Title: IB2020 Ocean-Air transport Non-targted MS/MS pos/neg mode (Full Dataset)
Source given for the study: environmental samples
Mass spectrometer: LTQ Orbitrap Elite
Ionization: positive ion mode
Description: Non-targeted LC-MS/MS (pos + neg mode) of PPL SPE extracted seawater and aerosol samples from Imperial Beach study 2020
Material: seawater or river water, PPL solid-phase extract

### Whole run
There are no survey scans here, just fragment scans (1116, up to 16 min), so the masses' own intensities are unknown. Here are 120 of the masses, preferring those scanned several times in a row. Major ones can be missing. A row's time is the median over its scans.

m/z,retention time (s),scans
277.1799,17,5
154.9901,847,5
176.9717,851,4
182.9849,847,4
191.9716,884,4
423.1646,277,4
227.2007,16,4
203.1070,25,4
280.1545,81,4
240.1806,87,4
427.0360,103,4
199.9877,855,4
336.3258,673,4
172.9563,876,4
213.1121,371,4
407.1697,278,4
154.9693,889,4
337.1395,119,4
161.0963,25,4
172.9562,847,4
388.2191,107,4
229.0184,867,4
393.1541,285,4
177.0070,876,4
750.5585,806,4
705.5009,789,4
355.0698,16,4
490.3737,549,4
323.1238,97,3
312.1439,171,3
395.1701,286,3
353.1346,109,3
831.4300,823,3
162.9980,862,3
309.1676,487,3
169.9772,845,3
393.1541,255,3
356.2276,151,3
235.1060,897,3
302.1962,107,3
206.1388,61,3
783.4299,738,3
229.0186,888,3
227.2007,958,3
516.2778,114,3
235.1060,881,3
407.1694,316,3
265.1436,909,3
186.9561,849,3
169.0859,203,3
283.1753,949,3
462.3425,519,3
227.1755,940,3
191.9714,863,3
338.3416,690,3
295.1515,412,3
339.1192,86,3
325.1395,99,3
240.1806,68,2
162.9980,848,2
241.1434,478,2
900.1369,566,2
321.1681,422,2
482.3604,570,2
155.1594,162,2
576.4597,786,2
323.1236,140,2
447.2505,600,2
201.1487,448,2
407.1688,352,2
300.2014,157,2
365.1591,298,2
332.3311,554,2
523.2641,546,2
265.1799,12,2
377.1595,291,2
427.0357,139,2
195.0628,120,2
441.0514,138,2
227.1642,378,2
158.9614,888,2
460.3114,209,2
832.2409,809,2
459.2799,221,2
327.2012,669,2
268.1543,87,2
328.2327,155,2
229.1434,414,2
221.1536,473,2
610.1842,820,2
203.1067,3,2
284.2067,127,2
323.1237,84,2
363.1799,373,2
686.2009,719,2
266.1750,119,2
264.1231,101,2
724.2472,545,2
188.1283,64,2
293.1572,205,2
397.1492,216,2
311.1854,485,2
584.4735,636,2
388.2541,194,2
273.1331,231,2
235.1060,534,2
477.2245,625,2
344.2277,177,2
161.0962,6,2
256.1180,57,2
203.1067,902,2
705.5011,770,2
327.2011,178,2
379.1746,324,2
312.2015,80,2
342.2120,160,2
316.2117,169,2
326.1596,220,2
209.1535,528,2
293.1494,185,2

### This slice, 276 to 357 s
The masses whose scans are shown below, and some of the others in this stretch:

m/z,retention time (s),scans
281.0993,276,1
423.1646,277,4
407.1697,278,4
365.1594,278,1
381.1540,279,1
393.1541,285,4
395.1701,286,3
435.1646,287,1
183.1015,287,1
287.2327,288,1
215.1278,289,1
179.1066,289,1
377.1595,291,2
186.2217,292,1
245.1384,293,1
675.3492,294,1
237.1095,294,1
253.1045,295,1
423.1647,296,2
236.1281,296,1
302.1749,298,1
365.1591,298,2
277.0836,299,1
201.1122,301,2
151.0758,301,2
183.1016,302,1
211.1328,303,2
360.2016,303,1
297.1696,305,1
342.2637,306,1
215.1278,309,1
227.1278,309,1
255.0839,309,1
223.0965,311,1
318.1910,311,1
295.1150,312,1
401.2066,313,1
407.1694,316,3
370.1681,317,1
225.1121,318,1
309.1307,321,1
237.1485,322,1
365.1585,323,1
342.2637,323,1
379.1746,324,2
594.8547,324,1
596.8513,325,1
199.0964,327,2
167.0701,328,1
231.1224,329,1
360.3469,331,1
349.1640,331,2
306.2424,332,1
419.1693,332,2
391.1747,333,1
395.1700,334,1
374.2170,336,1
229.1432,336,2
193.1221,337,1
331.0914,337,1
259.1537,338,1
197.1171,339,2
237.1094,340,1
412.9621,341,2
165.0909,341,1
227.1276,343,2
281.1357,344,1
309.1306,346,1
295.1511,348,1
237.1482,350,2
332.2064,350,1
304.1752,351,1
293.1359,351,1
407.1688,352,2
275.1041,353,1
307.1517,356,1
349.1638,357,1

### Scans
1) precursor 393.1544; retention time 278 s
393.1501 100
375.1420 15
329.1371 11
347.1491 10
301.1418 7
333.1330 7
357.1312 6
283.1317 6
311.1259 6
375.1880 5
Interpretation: Neutral losses: H2O to 375.1420, 2 H2O to 357.1312, C2H4O2 to 333.1330, CH2O2 + H2O to 329.1371.

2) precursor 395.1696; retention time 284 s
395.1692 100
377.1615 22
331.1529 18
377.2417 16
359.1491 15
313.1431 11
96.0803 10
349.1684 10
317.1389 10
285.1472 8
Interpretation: Composition C20H27O8+; not identified further.

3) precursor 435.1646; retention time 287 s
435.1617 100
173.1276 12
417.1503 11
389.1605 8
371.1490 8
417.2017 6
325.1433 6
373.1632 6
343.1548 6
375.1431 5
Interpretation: Tentative composition C22H27O9+.

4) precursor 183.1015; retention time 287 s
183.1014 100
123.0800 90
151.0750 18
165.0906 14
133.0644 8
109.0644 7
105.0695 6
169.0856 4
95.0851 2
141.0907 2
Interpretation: Composition C10H15O3+; not identified further. Confidence 1.00.
Fragment ions: m/z 105.0695 C8H9+ | m/z 109.0644 C7H9O+ | m/z 123.0800 C8H11O+ | m/z 133.0644 C9H9O+ | m/z 151.0750 C9H11O2+ | m/z 165.0906 C10H13O2+ | m/z 169.0856 C9H13O3+ | m/z 183.1014 C10H15O3+ precursor

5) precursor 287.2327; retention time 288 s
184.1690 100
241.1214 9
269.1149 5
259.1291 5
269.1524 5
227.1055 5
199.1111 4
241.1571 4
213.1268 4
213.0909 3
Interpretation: Tentative composition C15H31N2O3+. This scan alone may not settle the call. Confidence 0.80.
Fragment ions: m/z 184.1690 C11H22NO+

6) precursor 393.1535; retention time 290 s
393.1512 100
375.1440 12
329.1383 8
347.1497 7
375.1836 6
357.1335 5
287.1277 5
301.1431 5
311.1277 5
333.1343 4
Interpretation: Ion C20H25O8+, likely [M+H]+ of C20H24O8; structure open.

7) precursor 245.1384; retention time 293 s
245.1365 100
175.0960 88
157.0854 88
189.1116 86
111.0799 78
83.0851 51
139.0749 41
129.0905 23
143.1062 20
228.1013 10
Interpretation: Composition C12H21O5+; not identified further. Confidence 0.97.
Fragment ions: m/z 83.0851 C6H11+ | m/z 111.0799 C7H11O+ | m/z 129.0905 C7H13O2+ | m/z 139.0749 C8H11O2+ | m/z 143.1062 C8H15O2+ | m/z 157.0854 C8H13O3+ | m/z 175.0960 C8H15O4+ | m/z 189.1116 C9H17O4+ | m/z 245.1365 C12H21O5+ precursor

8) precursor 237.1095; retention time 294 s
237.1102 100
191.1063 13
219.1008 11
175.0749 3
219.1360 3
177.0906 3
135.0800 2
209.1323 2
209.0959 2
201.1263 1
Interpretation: Tentative composition C13H17O4+. Confidence 0.68.
Fragment ions: m/z 135.0800 C9H11O+ | m/z 175.0749 C11H11O2+ | m/z 177.0906 C11H13O2+ | m/z 191.1063 C12H15O2+ | m/z 219.1008 C13H15O3+ | m/z 237.1102 C13H17O4+ precursor

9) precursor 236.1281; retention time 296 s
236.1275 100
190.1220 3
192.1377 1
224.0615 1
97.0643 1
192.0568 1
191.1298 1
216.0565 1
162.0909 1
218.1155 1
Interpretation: Ion C13H18NO3+, likely [M+H]+ of C13H17NO3; structure open. Confidence 0.75.
Fragment ions: m/z 97.0643 C6H9O+ | m/z 162.0909 C10H12NO+ | m/z 190.1220 C12H16NO+ | m/z 191.1298 C12H17NO+• | m/z 192.1377 C12H18NO+ | m/z 236.1275 C13H18NO3+ precursor

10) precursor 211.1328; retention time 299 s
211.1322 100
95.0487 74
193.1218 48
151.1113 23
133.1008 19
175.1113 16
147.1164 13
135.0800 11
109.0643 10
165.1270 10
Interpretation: Ion C12H19O3+, likely [M+H]+ of C12H18O3; structure open. Confidence 0.72.
Fragment ions: m/z 95.0487 C6H7O+ | m/z 109.0643 C7H9O+ | m/z 133.1008 C10H13+ | m/z 135.0800 C9H11O+ | m/z 147.1164 C11H15+ | m/z 151.1113 C10H15O+ | m/z 165.1270 C11H17O+ | m/z 175.1113 C12H15O+ | m/z 193.1218 C12H17O2+ | m/z 211.1322 C12H19O3+ precursor

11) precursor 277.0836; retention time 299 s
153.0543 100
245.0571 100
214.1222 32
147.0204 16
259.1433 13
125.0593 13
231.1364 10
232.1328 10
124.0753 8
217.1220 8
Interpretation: Neutral losses: CH4O to 245.0571. By mass alone: 153.0543 C8H9O3+, 125.0593 C7H9O2+, 124.0753 C7H10NO+.

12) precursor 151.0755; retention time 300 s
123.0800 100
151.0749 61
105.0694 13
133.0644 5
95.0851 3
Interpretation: Composition C9H11O2+; not identified further. Confidence 1.00.
Fragment ions: m/z 105.0694 C8H9+ | m/z 123.0800 C8H11O+ | m/z 133.0644 C9H9O+ | m/z 151.0749 C9H11O2+ precursor

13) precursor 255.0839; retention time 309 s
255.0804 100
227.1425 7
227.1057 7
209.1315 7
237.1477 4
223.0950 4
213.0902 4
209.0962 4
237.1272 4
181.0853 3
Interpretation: Probably not a sample metabolite as such: calcium adduct ion, CaC10H19N2OS+. Confidence 0.59.

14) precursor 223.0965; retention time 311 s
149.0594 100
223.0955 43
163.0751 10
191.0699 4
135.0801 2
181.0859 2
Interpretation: Composition C12H15O4+; not identified further. Confidence 1.00.
Fragment ions: m/z 149.0594 C9H9O2+ | m/z 163.0751 C10H11O2+ | m/z 191.0699 C11H11O3+ | m/z 223.0955 C12H15O4+ precursor

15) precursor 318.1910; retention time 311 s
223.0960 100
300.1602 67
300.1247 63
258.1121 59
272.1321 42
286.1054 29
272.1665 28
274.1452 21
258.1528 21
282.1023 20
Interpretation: Composition C15H28NO6+; not identified further. This scan alone may not settle the call.

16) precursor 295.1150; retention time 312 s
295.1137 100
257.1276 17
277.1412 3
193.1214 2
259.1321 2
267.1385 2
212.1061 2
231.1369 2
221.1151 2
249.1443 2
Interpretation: Composition C13H20NaO6+; not identified further. Another ion of the same compound would help confirm this.

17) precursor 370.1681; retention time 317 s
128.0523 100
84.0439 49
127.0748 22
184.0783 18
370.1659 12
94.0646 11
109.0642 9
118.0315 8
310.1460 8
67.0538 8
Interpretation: Ion C18H28NO5S+, likely [M+H]+ of C18H27NO5S; structure open. Confidence 0.84.
Fragment ions: m/z 67.0538 C5H7+ | m/z 84.0439 C4H6NO+ | m/z 94.0646 C6H8N+ | m/z 109.0642 C7H9O+ | m/z 118.0315 C4H8NOS+ | m/z 127.0748 C7H11O2+ | m/z 128.0523 C6H10NS+ | m/z 184.0783 C9H14NOS+ | m/z 310.1460 C16H24NO3S+ | m/z 370.1659 C18H28NO5S+ precursor

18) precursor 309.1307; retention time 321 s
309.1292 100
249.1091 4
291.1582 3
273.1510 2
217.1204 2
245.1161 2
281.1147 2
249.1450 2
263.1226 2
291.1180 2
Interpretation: Tentative composition C14H22NaO6+. Confidence 0.84.
Fragment ions: m/z 217.1204 C14H17O2+ | m/z 249.1091 C12H18NaO4+ | m/z 309.1292 C14H22NaO6+ precursor

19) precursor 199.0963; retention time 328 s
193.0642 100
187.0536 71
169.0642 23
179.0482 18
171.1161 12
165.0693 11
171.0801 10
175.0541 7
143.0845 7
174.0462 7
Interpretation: Composition C10H15O4+; not identified further. This scan alone may not settle the call.

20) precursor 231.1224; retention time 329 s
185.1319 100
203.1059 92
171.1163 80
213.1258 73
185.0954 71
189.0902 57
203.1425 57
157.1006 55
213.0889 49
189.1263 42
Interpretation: Composition C11H19O5+; not identified further. Another ion of the same compound would help confirm this.

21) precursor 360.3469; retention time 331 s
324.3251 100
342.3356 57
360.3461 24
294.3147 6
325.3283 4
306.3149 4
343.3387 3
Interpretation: Ion C21H46NO3+, likely [M+H]+ of C21H45NO3; structure open. Confidence 0.98.
Fragment ions: m/z 294.3147 C20H40N+ | m/z 324.3251 C21H42NO+ | m/z 342.3356 C21H44NO2+ | m/z 360.3461 C21H46NO3+ precursor

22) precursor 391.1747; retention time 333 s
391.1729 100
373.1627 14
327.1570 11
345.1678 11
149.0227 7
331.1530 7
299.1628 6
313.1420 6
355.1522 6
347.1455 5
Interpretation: Ion C21H27O7+, likely [M+H]+ of C21H26O7; structure open. Confidence 0.84.
Fragment ions: m/z 149.0227 C8H5O3+ | m/z 299.1628 C19H23O3+ | m/z 313.1420 C19H21O4+ | m/z 327.1570 C20H23O4+ | m/z 331.1530 C19H23O5+ | m/z 345.1678 C20H25O5+ | m/z 355.1522 C21H23O5+ | m/z 373.1627 C21H25O6+ | m/z 391.1729 C21H27O7+ precursor
Candidates for C21H26O7 [M+H]+, with the chance of each: COC1=CCC2CC3OC(=O)CC4(O)C(C)=C(OC)C(=O)C(C2(C)C1=O)C34C (in silico) (0.07) | COC1=C(C)C2(O)CC(=O)OC3CC4C5CC5C(O)C(=O)C4(C)C(C1=O)C32C (in silico) (0.03) | none of these (0.90)

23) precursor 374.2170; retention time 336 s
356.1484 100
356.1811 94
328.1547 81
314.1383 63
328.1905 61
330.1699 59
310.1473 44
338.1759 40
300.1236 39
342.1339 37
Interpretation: Tentative composition C18H32NO7+. Another ion of the same compound would help confirm this.

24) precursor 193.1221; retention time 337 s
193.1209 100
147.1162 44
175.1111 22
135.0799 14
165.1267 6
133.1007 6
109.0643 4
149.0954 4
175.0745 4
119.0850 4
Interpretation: Composition C12H17O2+; not identified further. Confidence 1.00.
Fragment ions: m/z 109.0643 C7H9O+ | m/z 119.0850 C9H11+ | m/z 133.1007 C10H13+ | m/z 135.0799 C9H11O+ | m/z 147.1162 C11H15+ | m/z 149.0954 C10H13O+ | m/z 165.1267 C11H17O+ | m/z 175.1111 C12H15O+ | m/z 193.1209 C12H17O2+ precursor
Candidates for C12H18O3 [M+H-H2O]+, with the chance of each: Jasmonic acid, CCC=CCC1C(=O)CCC1CC(=O)O (0.10) | none of these (0.90)

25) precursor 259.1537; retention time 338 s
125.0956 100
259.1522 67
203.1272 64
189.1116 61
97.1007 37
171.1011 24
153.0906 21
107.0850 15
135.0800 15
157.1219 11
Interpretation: Ion C13H23O5+, likely [M+H]+ of C13H22O5; structure open. Confidence 0.70.
Fragment ions: m/z 97.1007 C7H13+ | m/z 107.0850 C8H11+ | m/z 125.0956 C8H13O+ | m/z 135.0800 C9H11O+ | m/z 153.0906 C9H13O2+ | m/z 157.1219 C9H17O2+ | m/z 171.1011 C9H15O3+ | m/z 189.1116 C9H17O4+ | m/z 203.1272 C10H19O4+ | m/z 259.1522 C13H23O5+ precursor

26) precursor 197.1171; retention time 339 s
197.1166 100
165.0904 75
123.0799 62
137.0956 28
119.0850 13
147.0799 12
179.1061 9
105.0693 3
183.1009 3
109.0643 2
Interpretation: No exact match. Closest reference: Methyl jasmonate, CCC=CCC1C(=O)CCC1CC(=O)OC ([M+H]+ 225.1485), shifted by -28.0313 (-C2H4). So [M+H]+ of C11H16O3. Treat the relationship as a lead only.
Fragment ions: m/z 105.0693 C8H9+ | m/z 109.0643 C7H9O+ | m/z 119.0850 C9H11+ | m/z 123.0799 C8H11O+ | m/z 137.0956 C9H13O+ | m/z 147.0799 C10H11O+ | m/z 165.0904 C10H13O2+ | m/z 179.1061 C11H15O2+ | m/z 197.1166 C11H17O3+ precursor

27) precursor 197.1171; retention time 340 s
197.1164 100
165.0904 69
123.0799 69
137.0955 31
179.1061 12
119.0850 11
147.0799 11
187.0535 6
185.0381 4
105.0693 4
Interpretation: Level 3: related to the [M+H]+ ion of Methyl jasmonate, CCC=CCC1C(=O)CCC1CC(=O)OC, with -C2H4 (-28.0313 Da). Formula C11H16O3, [M+H]+. Treat the relationship as a lead only.
Fragment ions: m/z 105.0693 C8H9+ | m/z 119.0850 C9H11+ | m/z 123.0799 C8H11O+ | m/z 137.0955 C9H13O+ | m/z 147.0799 C10H11O+ | m/z 165.0904 C10H13O2+ | m/z 179.1061 C11H15O2+ | m/z 197.1164 C11H17O3+ precursor

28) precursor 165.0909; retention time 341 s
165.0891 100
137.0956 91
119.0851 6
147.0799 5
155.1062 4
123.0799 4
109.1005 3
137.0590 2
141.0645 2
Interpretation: Composition C10H13O2+; not identified further. Confidence 1.00.
Fragment ions: m/z 119.0851 C9H11+ | m/z 123.0799 C8H11O+ | m/z 137.0956 C9H13O+ | m/z 147.0799 C10H11O+ | m/z 165.0891 C10H13O2+ precursor

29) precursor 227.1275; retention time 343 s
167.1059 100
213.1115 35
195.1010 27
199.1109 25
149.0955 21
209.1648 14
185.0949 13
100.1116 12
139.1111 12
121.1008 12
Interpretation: Ion C12H19O4+, likely [M+H]+ of C12H18O4; structure open. Confidence 0.94.
Fragment ions: m/z 121.1008 C9H13+ | m/z 139.1111 C9H15O+ | m/z 149.0955 C10H13O+ | m/z 167.1059 C10H15O2+ | m/z 195.1010 C11H15O3+ | m/z 213.1115 C11H17O4+

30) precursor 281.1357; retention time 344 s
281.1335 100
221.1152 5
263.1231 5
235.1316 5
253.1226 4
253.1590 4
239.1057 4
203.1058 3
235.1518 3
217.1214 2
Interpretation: Tentative composition C13H22NaO5+. The call may need more than this one scan.

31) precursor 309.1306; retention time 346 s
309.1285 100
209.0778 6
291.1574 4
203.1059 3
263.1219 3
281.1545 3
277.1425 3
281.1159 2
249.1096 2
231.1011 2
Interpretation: Tentative composition C14H22NaO6+. Confidence 0.58.
Fragment ions: m/z 203.1059 C13H15O2+ | m/z 209.0778 C9H14NaO4+ | m/z 231.1011 C14H15O3+ | m/z 249.1096 C12H18NaO4+ | m/z 309.1285 C14H22NaO6+ precursor

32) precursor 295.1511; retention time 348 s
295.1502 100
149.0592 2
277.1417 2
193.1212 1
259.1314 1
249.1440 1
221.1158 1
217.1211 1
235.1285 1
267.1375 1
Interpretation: Ion C14H24NaO5+, likely [M+Na]+ of C14H24O5; structure open.

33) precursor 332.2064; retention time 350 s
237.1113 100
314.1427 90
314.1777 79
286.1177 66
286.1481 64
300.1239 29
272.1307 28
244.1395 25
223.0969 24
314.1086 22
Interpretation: Tentative composition C16H30NO6+. Another ion of the same compound would help confirm this.

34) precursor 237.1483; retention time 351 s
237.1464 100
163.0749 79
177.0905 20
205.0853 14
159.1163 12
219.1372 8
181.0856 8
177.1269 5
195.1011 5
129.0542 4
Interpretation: Composition C14H21O3+; not identified further. Confidence 1.00.
Fragment ions: m/z 129.0542 C6H9O3+ | m/z 159.1163 C12H15+ | m/z 163.0749 C10H11O2+ | m/z 177.0905 C11H13O2+ | m/z 177.1269 C12H17O+ | m/z 181.0856 C10H13O3+ | m/z 195.1011 C11H15O3+ | m/z 219.1372 C14H19O2+ | m/z 237.1464 C14H21O3+ precursor

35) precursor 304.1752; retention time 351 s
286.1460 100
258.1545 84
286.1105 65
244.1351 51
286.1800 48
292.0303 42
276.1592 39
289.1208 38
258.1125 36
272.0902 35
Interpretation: Tentative composition C14H26NO6+. Another ion of the same compound would help confirm this.

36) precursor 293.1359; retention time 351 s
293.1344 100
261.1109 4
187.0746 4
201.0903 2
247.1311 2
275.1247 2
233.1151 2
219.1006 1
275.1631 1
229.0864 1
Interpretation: Tentative composition C14H22NaO5+. Confidence 0.51.
Fragment ions: m/z 187.0746 C12H11O2+ | m/z 201.0903 C13H13O2+ | m/z 219.1006 C13H15O3+ | m/z 275.1247 C14H20NaO4+ | m/z 293.1344 C14H22NaO5+ precursor

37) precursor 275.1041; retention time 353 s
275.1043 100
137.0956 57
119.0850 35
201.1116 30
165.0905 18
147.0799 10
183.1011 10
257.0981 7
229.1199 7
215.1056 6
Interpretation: Tentative composition C14H20KO3+. Another ion of the same compound would help confirm this. Confidence 0.75.
Fragment ions: m/z 119.0850 C9H11+ | m/z 137.0956 C9H13O+ | m/z 147.0799 C10H11O+ | m/z 165.0905 C10H13O2+ | m/z 183.1011 C10H15O3+ | m/z 275.1043 C14H20KO3+ precursor

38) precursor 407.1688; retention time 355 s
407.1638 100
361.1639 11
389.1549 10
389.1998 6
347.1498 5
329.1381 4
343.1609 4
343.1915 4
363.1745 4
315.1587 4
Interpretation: No confident match or formula.

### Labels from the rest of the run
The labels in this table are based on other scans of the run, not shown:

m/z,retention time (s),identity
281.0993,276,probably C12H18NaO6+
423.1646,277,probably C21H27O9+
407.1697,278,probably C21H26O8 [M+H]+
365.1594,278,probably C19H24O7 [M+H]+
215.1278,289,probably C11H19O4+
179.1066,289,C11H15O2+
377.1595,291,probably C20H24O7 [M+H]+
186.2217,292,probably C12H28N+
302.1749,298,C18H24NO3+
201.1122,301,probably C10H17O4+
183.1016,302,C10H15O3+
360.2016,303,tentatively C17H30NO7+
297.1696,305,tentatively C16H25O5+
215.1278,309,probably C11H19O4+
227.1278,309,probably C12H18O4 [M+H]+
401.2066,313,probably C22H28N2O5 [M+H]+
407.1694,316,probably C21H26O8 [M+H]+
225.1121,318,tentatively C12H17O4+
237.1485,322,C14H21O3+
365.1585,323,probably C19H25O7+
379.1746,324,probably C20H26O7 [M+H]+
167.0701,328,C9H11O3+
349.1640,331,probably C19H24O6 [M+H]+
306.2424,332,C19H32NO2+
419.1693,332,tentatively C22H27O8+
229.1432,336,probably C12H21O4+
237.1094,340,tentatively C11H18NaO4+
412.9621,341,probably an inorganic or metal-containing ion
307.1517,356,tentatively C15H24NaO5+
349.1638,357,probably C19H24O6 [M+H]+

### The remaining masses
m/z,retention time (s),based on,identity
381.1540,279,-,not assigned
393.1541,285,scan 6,probably C20H24O8 [M+H]+
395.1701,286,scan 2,probably C20H27O8+
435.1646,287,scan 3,tentatively C22H27O9+
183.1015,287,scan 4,C10H15O3+
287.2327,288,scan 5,tentatively C15H31N2O3+
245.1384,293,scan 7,C12H21O5+
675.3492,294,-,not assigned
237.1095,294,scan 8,tentatively C13H17O4+
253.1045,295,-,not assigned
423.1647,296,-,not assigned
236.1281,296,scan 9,probably C13H17NO3 [M+H]+
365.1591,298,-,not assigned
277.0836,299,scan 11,not assigned
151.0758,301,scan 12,C9H11O2+
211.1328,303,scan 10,probably C12H18O3 [M+H]+
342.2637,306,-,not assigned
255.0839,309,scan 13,probably a calcium adduct ion
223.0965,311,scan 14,C12H15O4+
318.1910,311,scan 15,probably C15H28NO6+
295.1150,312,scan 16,probably C13H20NaO6+
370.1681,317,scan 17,probably C18H27NO5S [M+H]+
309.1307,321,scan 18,tentatively C14H22NaO6+
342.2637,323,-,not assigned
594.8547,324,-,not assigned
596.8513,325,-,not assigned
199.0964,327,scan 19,probably C10H15O4+
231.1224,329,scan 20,probably C11H19O5+
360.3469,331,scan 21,probably C21H45NO3 [M+H]+
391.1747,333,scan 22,probably C21H26O7 [M+H]+
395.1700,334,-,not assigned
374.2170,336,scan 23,tentatively C18H32NO7+
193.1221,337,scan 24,C12H17O2+
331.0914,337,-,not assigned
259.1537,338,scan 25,probably C13H22O5 [M+H]+
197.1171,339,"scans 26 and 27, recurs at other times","probably C11H16O3 [M+H]+ (perhaps background, or a peak's tail)"
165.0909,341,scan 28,C10H13O2+
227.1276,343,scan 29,probably C12H18O4 [M+H]+
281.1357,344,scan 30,tentatively C13H22NaO5+
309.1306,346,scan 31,tentatively C14H22NaO6+
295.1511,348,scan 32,probably C14H24O5 [M+Na]+
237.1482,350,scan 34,C14H21O3+
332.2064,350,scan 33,tentatively C16H30NO6+
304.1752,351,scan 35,tentatively C14H26NO6+
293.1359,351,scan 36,tentatively C14H22NaO5+
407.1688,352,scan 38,not assigned
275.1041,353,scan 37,tentatively C14H20KO3+